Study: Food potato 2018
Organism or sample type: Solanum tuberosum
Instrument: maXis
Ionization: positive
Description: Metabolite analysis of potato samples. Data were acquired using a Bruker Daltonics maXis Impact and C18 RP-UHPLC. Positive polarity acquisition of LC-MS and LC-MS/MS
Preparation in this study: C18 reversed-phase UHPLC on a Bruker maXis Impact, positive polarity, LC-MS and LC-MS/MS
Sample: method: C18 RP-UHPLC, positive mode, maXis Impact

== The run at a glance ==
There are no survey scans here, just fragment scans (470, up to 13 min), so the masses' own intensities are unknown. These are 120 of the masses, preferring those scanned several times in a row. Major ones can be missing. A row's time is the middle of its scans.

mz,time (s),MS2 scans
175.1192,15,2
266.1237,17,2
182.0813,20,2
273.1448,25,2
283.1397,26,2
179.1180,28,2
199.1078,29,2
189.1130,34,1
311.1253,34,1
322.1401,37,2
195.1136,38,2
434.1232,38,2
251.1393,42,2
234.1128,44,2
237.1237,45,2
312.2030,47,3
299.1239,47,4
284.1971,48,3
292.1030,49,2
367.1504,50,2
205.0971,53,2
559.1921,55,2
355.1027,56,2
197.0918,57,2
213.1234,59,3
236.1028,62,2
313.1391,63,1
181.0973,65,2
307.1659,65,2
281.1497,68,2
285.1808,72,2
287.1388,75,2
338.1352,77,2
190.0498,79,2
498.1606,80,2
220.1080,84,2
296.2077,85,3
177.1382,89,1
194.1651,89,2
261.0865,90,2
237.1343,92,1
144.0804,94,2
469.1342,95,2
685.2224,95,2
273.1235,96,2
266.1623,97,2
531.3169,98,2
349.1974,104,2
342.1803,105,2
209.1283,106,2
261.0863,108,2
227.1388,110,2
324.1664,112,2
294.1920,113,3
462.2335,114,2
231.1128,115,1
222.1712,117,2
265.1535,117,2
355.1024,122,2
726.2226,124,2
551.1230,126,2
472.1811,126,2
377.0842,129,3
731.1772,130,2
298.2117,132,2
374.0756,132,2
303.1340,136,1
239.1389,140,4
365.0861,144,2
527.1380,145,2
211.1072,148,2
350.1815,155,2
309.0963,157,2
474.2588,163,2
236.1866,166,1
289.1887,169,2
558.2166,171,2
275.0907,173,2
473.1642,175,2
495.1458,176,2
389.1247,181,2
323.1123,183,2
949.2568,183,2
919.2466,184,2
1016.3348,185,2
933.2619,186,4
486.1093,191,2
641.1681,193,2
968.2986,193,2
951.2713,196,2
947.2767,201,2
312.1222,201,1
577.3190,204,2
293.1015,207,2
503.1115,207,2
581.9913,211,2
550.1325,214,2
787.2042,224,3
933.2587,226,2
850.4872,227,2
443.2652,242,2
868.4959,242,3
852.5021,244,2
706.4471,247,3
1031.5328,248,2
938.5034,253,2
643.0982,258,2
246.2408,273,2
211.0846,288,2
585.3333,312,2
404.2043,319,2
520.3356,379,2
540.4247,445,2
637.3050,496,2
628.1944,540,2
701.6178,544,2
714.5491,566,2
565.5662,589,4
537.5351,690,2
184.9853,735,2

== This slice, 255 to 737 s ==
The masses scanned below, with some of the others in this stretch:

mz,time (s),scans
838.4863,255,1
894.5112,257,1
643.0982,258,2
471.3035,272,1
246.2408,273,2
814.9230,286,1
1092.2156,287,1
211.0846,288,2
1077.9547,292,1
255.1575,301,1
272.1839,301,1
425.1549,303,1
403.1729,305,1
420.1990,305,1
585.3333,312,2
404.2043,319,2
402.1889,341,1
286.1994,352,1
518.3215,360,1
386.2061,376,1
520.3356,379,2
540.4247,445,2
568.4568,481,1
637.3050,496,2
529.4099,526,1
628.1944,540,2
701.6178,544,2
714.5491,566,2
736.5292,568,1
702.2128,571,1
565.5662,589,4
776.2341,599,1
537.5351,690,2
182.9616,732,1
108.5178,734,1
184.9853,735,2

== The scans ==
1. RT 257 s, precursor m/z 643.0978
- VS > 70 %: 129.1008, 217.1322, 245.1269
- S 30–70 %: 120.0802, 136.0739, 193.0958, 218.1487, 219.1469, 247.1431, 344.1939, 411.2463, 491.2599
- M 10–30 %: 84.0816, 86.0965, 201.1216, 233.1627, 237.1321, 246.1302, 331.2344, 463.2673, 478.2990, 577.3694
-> Small ions: 120.0802 C8H10N+, 86.0965 C5H12N+, 84.0816 C5H10N+. Possible markers: 120.0802 (phenylalanine immonium), 86.0965 (leucine or isoleucine immonium), 84.0816 (lysine or pipecolate immonium). No formula scored well. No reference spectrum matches.

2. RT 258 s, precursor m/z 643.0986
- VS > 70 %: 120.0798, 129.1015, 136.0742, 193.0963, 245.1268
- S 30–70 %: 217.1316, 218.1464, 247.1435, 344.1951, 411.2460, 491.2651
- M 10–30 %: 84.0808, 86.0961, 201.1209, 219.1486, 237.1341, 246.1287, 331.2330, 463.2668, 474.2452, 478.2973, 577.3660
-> Small ions: 86.0961 C5H12N+, 84.0808 C5H10N+. Possible markers: 86.0961 (leucine or isoleucine immonium), 84.0808 (lysine or pipecolate immonium). No formula scored well. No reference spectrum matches.

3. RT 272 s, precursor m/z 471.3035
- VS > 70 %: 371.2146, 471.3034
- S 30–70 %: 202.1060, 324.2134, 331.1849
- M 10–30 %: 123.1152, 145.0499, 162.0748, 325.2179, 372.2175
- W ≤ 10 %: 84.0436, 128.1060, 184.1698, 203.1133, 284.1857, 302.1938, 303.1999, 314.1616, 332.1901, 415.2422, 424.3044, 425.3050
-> Ion formula probably C24H43N2O7+.
Assigned peaks:
  m/z 145.0499 C6H9O4+
  m/z 162.0748 C6H12NO4+
  m/z 184.1698 C11H22NO+
  m/z 202.1060 C9H16NO4+
  m/z 284.1857 C15H26NO4+
  m/z 302.1938 C15H28NO5+
  m/z 331.1849 C15H27N2O6+
  m/z 371.2146 C18H31N2O6+
  m/z 471.3034 precursor

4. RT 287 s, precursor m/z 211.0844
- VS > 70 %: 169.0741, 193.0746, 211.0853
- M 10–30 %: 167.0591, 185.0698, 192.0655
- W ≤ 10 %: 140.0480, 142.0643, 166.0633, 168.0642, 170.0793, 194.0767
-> Mass differences fit H2O to 193.0746, C2H2O to 169.0741. Formula candidates: C11H12N2NaO+, score 0.21. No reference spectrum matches.

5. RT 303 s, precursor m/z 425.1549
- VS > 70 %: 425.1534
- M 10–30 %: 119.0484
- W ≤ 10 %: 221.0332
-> Likely formula C22H26O7 ([M+Na]+, ion C22H26NaO7+). Class: Benzene and substituted derivatives. Another ion of the same compound would help confirm this.
Assigned peaks:
  m/z 119.0484 C8H7O+
  m/z 425.1534 precursor

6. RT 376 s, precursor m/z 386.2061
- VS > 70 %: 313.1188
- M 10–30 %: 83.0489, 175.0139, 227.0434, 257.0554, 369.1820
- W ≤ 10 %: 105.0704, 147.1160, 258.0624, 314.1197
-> Formula candidates: C21H28N3O4+, score 0.79. Assuming C21H28N3O4+: assigned product ions: 369.1820 C21H25N2O4+, 313.1188 C17H17N2O4+, 257.0554 C13H9N2O4+, 227.0434 C12H7N2O3+, 147.1160 C11H15+, 105.0704 C8H9+, 83.0489 C5H7O+. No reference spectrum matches.

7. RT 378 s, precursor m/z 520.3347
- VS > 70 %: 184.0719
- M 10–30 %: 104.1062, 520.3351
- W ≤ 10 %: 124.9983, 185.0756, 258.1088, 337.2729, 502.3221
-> Tentatively the lipid LPC 18:2 (C26H50NO7P, [M+H]+).
Assigned peaks:
  m/z 104.1062 C5H14NO+
  m/z 184.0719 C5H15NO4P+
  m/z 337.2729 C21H37O3+
  m/z 520.3351 precursor

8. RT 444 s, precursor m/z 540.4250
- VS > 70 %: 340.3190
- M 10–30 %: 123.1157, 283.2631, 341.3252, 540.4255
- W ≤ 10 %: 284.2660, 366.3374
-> Likely formula C31H57NO6 ([M+H]+, ion C31H58NO6+). Class: Fatty Acyls.
Ranked candidates for C31H57NO6 [M+H]+:
  CCCCCCCCCCCCCCCC(=O)OCCN1C(C)(C)CC(OC(=O)CCC(=O)O)CC1(C)C (in silico), p=23%
  not listed, p=77%
Assigned peaks:
  m/z 123.1157 C9H15+
  m/z 283.2631 C18H35O2+
  m/z 340.3190 C21H42NO2+
  m/z 540.4255 precursor

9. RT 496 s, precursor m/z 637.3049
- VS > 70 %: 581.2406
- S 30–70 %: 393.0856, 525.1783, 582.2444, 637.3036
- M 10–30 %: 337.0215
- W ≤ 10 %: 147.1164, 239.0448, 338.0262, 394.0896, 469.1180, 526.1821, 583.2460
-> Ion formula probably C33H51O8P2+.
Ranked candidates for C33H50O8P2 [M+H]+:
  CC(C)(C)c1ccc(OP2(=O)OCC3(CO2)COP(=O)(Oc2ccc(C(C)(C)C)cc2C(C)(C)C)OC3)c(C(C)(C)C)c1, p=47%
  not listed, p=53%
Assigned peaks:
  m/z 147.1164 C11H15+
  m/z 393.0856 C15H23O8P2+
  m/z 469.1180 C21H27O8P2+
  m/z 525.1783 C25H35O8P2+
  m/z 581.2406 C29H43O8P2+
  m/z 637.3036 precursor

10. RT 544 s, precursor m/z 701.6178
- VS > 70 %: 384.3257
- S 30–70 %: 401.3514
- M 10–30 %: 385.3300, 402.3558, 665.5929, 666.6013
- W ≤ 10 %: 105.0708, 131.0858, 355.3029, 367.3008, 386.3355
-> Ion formula probably C44H81N2O4+. Class: Fatty Acyls.
Ranked candidates for C44H80N2O4 [M+H]+:
  CCCCCCC(O)CCCCCCCCCCC(=O)NCc1cccc(CNC(=O)CCCCCCCCCCC(O)CCCCCC)c1, p=28%
  CCCCCCC(O)CCCCCCCCCCC(=O)NCc1ccc(CNC(=O)CCCCCCCCCCC(O)CCCCCC)cc1, p=17%
  CCCCCCCC(O)CCCCCCCCCC(=O)NCc1cccc(CNC(=O)CCCCCCCCCC(O)CCCCCCC)c1, p=3%
  not listed, p=52%
Assigned peaks:
  m/z 131.0858 C10H11+
  m/z 384.3257 C26H42NO+
  m/z 401.3514 C26H45N2O+
  m/z 665.5929 C44H77N2O2+
  m/z 666.6013 C44H78N2O2+•

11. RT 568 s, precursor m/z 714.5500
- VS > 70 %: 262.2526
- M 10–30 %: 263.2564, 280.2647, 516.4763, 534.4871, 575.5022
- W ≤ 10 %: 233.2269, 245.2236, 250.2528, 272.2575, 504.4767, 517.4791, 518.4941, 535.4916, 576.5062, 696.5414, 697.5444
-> Tentatively the lipid HexCer 34:2;O3 (C40H75NO9, [M+H]+).
Assigned peaks:
  m/z 250.2528 C17H32N+
  m/z 262.2526 C18H32N+
  m/z 272.2575 C16H34NO2+
  m/z 280.2647 C18H34NO+
  m/z 504.4767 C33H62NO2+
  m/z 516.4763 C34H62NO2+
  m/z 518.4941 C34H64NO2+
  m/z 534.4871 C34H64NO3+
  m/z 575.5022 C37H67O4+
  m/z 696.5414 C40H74NO8+

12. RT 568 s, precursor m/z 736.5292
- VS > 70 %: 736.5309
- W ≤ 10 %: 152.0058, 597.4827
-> Comes out with scan 11, and the two masses fit one molecule, C40H75NO9, as [M+H]+ there and [M+Na]+ here. That would make the ion C40H75NNaO9+.

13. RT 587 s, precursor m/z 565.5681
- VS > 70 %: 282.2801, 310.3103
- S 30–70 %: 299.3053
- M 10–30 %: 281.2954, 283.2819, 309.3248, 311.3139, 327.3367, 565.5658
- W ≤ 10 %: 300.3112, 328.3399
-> Likely N-[2-(hexadecanoylamino)ethyl]octadecanamide, CCCCCCCCCCCCCCCCCC(=O)NCCNC(=O)CCCCCCCCCCCCCCC or a close isomer (C36H72N2O2, [M+H]+). Class: Fatty Acyls.
Assigned peaks:
  m/z 281.2954 C18H37N2+
  m/z 282.2801 C18H36NO+
  m/z 299.3053 C18H39N2O+
  m/z 309.3248 C20H41N2+
  m/z 310.3103 C20H40NO+
  m/z 327.3367 C20H43N2O+
  m/z 565.5658 precursor

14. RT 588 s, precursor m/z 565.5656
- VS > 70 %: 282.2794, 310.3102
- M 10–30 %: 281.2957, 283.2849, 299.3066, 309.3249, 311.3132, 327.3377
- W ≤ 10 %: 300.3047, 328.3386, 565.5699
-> Likely N-[2-(hexadecanoylamino)ethyl]octadecanamide, CCCCCCCCCCCCCCCCCC(=O)NCCNC(=O)CCCCCCCCCCCCCCC or a close isomer (C36H72N2O2, [M+H]+). Class: Fatty Acyls.
Assigned peaks:
  m/z 281.2957 C18H37N2+
  m/z 282.2794 C18H36NO+
  m/z 299.3066 C18H39N2O+
  m/z 309.3249 C20H41N2+
  m/z 310.3102 C20H40NO+
  m/z 327.3377 C20H43N2O+
  m/z 565.5699 precursor

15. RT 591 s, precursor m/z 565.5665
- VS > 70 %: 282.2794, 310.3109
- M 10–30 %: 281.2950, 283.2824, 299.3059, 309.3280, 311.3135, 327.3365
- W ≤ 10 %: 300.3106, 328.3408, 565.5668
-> Likely N-[2-(hexadecanoylamino)ethyl]octadecanamide, CCCCCCCCCCCCCCCCCC(=O)NCCNC(=O)CCCCCCCCCCCCCCC or a close isomer (C36H72N2O2, [M+H]+). Class: Fatty Acyls.
Assigned peaks:
  m/z 281.2950 C18H37N2+
  m/z 282.2794 C18H36NO+
  m/z 299.3059 C18H39N2O+
  m/z 309.3280 C20H41N2+
  m/z 310.3109 C20H40NO+
  m/z 327.3365 C20H43N2O+
  m/z 565.5668 precursor

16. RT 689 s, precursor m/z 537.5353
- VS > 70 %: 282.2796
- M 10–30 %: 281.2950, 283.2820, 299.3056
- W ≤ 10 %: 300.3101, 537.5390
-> Tentatively N-[2-(hexadecanoylamino)ethyl]hexadecanamide, CCCCCCCCCCCCCCCC(=O)NCCNC(=O)CCCCCCCCCCCCCCC or a related isomer (C34H68N2O2, [M+H]+). Class: Fatty Acyls.
Assigned peaks:
  m/z 281.2950 C18H37N2+
  m/z 282.2796 C18H36NO+
  m/z 299.3056 C18H39N2O+
  m/z 537.5390 precursor

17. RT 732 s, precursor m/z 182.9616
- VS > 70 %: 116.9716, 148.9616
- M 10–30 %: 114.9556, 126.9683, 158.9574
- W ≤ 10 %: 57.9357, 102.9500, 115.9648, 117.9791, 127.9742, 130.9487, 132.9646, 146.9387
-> Reads as inorganic or metal-containing ion.

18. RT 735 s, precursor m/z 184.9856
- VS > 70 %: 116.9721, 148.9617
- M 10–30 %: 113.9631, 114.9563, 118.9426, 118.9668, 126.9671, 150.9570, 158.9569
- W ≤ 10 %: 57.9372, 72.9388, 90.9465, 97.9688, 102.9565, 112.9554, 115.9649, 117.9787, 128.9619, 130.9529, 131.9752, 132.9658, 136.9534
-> Reads as inorganic or metal-containing ion.

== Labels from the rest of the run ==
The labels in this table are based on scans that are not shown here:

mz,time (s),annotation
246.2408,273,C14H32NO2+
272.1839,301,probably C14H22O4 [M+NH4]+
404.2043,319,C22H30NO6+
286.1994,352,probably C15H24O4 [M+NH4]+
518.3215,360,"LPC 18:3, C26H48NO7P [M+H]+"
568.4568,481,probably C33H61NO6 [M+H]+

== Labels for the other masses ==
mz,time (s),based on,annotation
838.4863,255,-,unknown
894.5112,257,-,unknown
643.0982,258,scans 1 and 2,unknown
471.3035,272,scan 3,tentatively C24H43N2O7+
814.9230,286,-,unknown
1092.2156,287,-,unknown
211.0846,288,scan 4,unknown
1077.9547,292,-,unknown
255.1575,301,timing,probably [M+H]+ of the molecule that gives 272.1839 (C14H22O4)
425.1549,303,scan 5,probably C22H26O7 [M+Na]+
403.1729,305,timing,probably [M+H]+ of the molecule that gives 425.1549 (C22H26O7)
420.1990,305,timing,probably [M+NH4]+ of the molecule that gives 425.1549 (C22H26O7)
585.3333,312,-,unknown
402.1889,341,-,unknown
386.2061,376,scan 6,unknown
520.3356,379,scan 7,"tentatively LPC 18:2, C26H50NO7P [M+H]+"
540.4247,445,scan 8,probably C31H57NO6 [M+H]+
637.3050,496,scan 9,tentatively C33H51O8P2+
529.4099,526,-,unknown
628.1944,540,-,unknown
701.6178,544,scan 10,tentatively C44H81N2O4+
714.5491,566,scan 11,"tentatively HexCer 34:2;O3, C40H75NO9 [M+H]+"
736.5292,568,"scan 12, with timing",probably [M+Na]+ of the molecule that gives 714.5491 (tentatively HexCer 34:2;O3)
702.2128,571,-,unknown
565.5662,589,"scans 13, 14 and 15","likely N-[2-(hexadecanoylamino)ethyl]octadecanamide or an isomer, C36H72N2O2 [M+H]+, usually a lab contaminant"
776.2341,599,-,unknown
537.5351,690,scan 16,"tentatively N-[2-(hexadecanoylamino)ethyl]hexadecanamide or an isomer, C34H68N2O2 [M+H]+, usually a lab contaminant"
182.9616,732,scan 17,probably an inorganic or metal-containing ion
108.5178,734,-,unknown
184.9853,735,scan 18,probably an inorganic or metal-containing ion

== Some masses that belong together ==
- At 301 s, 2 masses probably come from one molecule, C14H22O4: 272.1839 [M+NH4]+ and 255.1575 [M+H]+.
- At 303 s, 3 masses probably come from one molecule, C22H26O7: 425.1549 [M+Na]+, 403.1729 [M+H]+ and 420.1990 [M+NH4]+.
- At 566 s, 2 masses probably come from one molecule, tentatively HexCer 34:2;O3 (C40H75NO9): 714.5491 [M+H]+ and 736.5292 [M+Na]+.